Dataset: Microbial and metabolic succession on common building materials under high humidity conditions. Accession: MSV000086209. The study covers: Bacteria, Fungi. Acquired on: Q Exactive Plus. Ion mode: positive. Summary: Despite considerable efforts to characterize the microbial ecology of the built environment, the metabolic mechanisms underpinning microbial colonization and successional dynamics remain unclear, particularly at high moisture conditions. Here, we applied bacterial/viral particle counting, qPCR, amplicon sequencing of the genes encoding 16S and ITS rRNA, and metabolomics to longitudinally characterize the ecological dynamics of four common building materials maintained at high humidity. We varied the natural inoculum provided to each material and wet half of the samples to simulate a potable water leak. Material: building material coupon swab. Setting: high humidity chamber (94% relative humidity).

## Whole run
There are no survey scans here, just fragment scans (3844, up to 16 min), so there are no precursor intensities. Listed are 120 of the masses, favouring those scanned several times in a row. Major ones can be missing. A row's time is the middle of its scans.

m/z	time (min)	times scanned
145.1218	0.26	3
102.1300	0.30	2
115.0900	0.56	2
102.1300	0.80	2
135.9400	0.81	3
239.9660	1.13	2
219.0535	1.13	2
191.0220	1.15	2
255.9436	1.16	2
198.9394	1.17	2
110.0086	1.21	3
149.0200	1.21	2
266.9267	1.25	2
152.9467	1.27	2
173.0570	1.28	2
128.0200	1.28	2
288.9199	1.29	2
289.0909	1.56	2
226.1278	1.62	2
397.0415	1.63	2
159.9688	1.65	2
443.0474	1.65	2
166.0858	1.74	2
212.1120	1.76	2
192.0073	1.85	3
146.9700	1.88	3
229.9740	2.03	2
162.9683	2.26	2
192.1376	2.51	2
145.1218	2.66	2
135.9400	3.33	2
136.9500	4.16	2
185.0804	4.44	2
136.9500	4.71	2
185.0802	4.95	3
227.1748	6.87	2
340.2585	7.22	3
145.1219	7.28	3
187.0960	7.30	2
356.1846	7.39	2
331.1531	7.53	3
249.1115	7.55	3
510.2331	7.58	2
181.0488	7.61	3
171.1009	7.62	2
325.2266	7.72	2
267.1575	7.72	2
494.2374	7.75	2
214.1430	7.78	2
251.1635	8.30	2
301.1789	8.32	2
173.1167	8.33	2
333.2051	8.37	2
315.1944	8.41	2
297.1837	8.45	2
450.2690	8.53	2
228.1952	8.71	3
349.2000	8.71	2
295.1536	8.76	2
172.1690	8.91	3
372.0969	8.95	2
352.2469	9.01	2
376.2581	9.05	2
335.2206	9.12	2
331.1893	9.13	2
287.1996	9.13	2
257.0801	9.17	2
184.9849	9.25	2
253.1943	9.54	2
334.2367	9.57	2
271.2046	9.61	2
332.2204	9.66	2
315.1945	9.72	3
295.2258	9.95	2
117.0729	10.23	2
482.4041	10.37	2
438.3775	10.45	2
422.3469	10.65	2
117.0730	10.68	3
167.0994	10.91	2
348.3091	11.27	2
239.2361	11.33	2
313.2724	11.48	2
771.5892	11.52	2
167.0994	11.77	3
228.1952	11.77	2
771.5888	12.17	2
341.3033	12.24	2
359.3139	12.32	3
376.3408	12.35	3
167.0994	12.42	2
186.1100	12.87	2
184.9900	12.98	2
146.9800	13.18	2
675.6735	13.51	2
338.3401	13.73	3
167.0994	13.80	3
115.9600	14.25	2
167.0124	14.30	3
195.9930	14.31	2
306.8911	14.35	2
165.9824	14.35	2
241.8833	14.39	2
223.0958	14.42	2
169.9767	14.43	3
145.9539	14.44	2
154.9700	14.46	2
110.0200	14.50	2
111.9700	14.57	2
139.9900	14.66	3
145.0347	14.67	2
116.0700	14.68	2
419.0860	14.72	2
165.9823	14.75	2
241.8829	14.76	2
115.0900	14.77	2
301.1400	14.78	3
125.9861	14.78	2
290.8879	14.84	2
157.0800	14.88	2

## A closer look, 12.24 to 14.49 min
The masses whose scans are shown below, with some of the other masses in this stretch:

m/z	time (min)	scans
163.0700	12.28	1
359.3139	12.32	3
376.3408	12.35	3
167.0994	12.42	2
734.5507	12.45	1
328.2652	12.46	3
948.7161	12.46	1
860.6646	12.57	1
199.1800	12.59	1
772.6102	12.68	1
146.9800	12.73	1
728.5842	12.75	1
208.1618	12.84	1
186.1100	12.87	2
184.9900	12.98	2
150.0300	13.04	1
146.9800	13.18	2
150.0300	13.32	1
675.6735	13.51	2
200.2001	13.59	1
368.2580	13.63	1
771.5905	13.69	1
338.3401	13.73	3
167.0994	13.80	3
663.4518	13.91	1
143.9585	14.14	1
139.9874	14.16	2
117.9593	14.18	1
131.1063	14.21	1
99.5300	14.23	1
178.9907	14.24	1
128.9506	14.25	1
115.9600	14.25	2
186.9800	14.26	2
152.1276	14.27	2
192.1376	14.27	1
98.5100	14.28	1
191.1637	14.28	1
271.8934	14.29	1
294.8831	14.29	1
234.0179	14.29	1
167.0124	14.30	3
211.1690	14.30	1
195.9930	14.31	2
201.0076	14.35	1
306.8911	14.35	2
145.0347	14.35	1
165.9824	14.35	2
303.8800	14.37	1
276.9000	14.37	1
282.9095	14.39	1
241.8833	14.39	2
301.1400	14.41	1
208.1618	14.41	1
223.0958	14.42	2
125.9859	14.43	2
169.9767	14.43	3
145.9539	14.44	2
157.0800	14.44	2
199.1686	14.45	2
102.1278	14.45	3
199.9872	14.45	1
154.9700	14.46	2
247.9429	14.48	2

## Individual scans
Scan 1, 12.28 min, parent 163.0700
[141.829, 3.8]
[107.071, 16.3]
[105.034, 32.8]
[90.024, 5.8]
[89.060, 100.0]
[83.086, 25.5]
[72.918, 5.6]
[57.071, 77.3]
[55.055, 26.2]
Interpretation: By mass alone: 107.071 C4H11O3+, 89.060 C4H9O2+. Possible markers: 89.060 (polyethylene glycol unit). No formula scored well. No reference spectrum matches.

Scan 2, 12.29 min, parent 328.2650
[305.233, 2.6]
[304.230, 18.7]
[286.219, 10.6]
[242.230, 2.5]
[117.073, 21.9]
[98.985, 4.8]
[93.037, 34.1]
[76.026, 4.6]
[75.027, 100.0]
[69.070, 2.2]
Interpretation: Losses from the precursor: C3H6 to 286.219. Candidate ion formulas, none certain: C19H38NOS+ 0.29. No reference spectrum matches.

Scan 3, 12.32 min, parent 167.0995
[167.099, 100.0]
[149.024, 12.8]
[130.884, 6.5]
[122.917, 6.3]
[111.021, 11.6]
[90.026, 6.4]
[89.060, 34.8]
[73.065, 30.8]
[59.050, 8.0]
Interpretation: No formula scored well. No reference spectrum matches.

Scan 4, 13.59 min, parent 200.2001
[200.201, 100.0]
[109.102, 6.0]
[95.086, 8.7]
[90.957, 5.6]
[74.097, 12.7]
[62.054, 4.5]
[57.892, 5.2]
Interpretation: Likely formula C12H25NO ([M+H]+, ion C12H26NO+). (p = 0.70).
Peaks: 74.097 C4H12N+ | 95.086 C7H11+ | 109.102 C8H13+ | 200.201 precursor
Chance of each structure for C12H25NO [M+H]+: N,N-diethyloctanamide, CCCCCCCC(=O)N(CC)CC: 0.15 | not listed: 0.85

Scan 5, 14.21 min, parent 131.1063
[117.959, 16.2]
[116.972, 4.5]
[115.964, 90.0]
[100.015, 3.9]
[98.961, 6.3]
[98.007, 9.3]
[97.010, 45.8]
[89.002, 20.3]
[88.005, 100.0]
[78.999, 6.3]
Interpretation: Ion formula probably C7H15O2+. Another ion of the same compound would help confirm this. Some main peaks are unassigned, so the spectrum may be mixed.

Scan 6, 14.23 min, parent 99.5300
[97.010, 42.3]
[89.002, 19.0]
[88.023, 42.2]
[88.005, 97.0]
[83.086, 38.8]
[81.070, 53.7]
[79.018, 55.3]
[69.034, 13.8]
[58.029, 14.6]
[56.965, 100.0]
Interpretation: No formula scored well. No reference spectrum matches.

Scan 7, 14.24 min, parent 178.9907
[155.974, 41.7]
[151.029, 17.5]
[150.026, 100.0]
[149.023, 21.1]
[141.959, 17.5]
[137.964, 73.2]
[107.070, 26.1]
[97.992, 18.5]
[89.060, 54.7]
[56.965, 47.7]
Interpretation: No formula scored well. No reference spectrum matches.

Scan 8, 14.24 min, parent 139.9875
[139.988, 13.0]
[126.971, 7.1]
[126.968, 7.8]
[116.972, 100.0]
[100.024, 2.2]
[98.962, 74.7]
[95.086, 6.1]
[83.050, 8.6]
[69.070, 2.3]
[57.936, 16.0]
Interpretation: No formula scored well. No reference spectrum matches.

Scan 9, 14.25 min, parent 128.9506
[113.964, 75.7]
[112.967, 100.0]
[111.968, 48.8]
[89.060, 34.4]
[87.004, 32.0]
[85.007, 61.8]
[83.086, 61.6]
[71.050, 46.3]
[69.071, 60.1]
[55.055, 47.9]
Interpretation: No formula scored well. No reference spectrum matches.

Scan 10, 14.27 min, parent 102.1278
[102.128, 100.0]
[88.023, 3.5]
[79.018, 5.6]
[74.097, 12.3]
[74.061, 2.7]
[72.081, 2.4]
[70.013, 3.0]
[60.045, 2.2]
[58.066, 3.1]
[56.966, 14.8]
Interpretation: Likely formula C6H15N ([M+H]+, ion C6H16N+).

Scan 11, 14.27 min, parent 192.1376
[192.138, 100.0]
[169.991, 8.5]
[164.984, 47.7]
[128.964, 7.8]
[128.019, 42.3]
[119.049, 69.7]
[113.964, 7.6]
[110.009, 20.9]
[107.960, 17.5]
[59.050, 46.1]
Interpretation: Composition C12H18NO+; not identified further.

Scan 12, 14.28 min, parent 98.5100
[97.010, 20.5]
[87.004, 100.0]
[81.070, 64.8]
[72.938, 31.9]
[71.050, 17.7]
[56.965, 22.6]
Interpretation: No formula scored well. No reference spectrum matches.

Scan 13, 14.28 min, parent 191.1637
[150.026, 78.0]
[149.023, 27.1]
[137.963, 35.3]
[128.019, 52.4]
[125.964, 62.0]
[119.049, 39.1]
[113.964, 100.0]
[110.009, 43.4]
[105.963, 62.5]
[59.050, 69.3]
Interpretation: Composition C10H23O3+; not identified further. A better scan would help confirm this. Some main peaks are unassigned, so the spectrum may be mixed.

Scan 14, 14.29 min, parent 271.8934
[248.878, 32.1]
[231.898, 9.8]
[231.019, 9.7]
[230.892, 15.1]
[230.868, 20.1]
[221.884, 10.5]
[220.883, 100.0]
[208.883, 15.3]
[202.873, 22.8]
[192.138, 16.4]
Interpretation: Likely inorganic or metal-containing ion. (p = 0.80)

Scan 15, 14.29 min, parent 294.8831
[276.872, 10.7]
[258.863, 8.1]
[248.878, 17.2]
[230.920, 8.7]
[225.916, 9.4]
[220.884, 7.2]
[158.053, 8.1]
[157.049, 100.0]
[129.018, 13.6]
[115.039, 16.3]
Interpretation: Losses from the precursor: CH2O2 to 248.878. No formula scored well. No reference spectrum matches.

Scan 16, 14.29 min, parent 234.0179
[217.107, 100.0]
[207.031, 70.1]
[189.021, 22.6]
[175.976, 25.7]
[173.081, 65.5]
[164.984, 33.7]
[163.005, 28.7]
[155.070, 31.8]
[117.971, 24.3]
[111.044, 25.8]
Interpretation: Probably not a sample metabolite as such: iron adduct ion, FeC7H14O5+. (p = 0.87)

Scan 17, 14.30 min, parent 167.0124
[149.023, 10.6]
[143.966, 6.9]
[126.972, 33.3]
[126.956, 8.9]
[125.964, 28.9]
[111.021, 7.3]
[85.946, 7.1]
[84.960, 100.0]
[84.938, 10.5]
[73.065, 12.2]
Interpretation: Likely inorganic or metal-containing ion. (p = 0.65)

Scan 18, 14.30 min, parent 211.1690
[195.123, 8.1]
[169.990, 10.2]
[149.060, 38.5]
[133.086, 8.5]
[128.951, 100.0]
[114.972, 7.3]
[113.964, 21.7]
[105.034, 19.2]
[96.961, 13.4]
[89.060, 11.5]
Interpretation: Composition C13H23O2+; not identified further. A better scan would help confirm this. Some main peaks are unassigned, so the spectrum may be mixed.

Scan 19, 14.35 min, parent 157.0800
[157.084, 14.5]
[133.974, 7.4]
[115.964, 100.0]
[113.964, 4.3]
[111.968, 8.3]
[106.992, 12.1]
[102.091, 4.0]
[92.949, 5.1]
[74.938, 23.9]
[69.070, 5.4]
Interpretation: Likely inorganic or metal-containing ion. A better scan would help confirm this. (p = 0.78)

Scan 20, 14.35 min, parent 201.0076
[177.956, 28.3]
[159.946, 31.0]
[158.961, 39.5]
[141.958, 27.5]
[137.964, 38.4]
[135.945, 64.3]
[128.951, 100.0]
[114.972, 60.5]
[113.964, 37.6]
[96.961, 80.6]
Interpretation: Likely inorganic or metal-containing ion. (p = 0.80)

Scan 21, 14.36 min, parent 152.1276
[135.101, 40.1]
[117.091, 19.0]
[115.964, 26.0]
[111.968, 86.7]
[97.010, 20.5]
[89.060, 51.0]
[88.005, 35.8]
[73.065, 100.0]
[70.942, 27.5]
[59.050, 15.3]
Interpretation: Tentatively 2-(2-Ethoxyethoxy)ethanol, CCOCCOCCO (C6H14O3, [M+NH4]+). Some main peaks are unassigned, so the spectrum may be mixed.

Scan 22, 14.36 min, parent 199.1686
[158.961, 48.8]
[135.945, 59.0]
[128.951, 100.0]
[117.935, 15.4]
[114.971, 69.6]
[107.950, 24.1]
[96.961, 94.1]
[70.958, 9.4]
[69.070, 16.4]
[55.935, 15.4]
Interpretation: Ion formula probably C12H23O2+. Some main peaks are unassigned, so the spectrum may be mixed.

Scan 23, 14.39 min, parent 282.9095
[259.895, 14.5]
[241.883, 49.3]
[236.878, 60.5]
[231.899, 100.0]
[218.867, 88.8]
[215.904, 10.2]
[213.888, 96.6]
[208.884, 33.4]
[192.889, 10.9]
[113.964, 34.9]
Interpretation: Likely inorganic or metal-containing ion. (p = 0.80)

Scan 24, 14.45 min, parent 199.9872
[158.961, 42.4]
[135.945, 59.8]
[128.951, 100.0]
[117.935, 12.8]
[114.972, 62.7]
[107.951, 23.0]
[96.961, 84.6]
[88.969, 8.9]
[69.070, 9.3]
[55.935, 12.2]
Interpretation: Likely inorganic or metal-containing ion. (p = 0.80)

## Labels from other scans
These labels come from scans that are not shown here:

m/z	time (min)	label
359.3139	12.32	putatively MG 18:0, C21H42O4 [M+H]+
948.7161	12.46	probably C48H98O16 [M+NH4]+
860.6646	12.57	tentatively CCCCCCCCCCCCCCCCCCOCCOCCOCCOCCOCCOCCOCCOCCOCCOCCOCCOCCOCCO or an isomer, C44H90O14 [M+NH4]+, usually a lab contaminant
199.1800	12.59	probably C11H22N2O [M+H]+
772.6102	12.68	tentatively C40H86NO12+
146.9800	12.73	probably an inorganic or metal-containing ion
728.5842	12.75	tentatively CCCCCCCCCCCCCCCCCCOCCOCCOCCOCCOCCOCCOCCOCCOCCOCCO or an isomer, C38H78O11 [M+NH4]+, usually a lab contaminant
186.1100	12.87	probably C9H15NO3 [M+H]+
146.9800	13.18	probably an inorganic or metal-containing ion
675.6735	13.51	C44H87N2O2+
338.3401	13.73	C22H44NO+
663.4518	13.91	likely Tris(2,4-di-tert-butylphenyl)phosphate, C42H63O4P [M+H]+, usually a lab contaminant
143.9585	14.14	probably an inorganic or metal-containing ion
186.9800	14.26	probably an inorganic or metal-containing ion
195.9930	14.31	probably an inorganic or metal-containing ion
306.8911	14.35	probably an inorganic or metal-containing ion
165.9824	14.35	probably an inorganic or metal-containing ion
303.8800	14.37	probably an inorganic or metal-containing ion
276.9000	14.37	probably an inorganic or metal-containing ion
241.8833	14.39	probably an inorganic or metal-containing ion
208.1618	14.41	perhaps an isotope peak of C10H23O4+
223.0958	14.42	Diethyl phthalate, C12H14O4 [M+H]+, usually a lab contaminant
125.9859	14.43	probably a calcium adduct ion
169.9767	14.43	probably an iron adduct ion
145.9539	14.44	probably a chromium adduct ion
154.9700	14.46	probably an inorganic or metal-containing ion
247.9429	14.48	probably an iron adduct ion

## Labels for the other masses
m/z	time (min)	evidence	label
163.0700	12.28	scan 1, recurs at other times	unknown (perhaps background, or a peak's tail)
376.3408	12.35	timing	probably [M+NH4]+ of the molecule that gives 359.3139 (putatively MG 18:0)
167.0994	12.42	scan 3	unknown
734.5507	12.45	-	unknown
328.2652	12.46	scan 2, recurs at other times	unknown (perhaps background, or a peak's tail)
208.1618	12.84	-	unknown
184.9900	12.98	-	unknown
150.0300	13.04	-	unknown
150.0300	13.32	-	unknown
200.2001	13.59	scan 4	probably C12H25NO [M+H]+
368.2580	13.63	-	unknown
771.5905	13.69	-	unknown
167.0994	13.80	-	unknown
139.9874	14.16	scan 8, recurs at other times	unknown (perhaps background, or a peak's tail)
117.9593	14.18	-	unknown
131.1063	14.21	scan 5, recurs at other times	tentatively C7H15O2+ (the spectrum may be mixed) (perhaps background, or a peak's tail)
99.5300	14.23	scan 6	unknown
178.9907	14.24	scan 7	unknown
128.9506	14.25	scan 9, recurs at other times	unknown (perhaps background, or a peak's tail)
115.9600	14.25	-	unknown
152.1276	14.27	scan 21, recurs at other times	tentatively 2-(2-Ethoxyethoxy)ethanol, C6H14O3 [M+NH4]+ (the spectrum may be mixed), usually a lab contaminant (perhaps background, or a peak's tail)
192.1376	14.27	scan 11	probably C12H18NO+
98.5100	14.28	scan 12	unknown
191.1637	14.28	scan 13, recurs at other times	probably C10H23O3+ (the spectrum may be mixed) (perhaps background, or a peak's tail)
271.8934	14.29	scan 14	probably an inorganic or metal-containing ion
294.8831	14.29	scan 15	unknown
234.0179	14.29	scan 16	probably an iron adduct ion
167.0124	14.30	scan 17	probably an inorganic or metal-containing ion
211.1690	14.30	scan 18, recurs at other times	probably C13H23O2+ (the spectrum may be mixed) (perhaps background, or a peak's tail)
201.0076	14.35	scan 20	probably an inorganic or metal-containing ion
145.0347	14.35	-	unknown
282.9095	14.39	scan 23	probably an inorganic or metal-containing ion
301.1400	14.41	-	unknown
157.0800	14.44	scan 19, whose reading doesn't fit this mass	unknown
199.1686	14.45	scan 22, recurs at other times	tentatively C12H23O2+ (the spectrum may be mixed) (perhaps background, or a peak's tail)
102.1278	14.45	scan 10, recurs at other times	probably C6H15N [M+H]+ (perhaps background, or a peak's tail)
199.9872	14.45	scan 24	probably an inorganic or metal-containing ion

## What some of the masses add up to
- At 12.32 min, 2 masses probably come from one molecule, putatively MG 18:0 (C21H42O4): 359.3139 [M+H]+ and 376.3408 [M+NH4]+.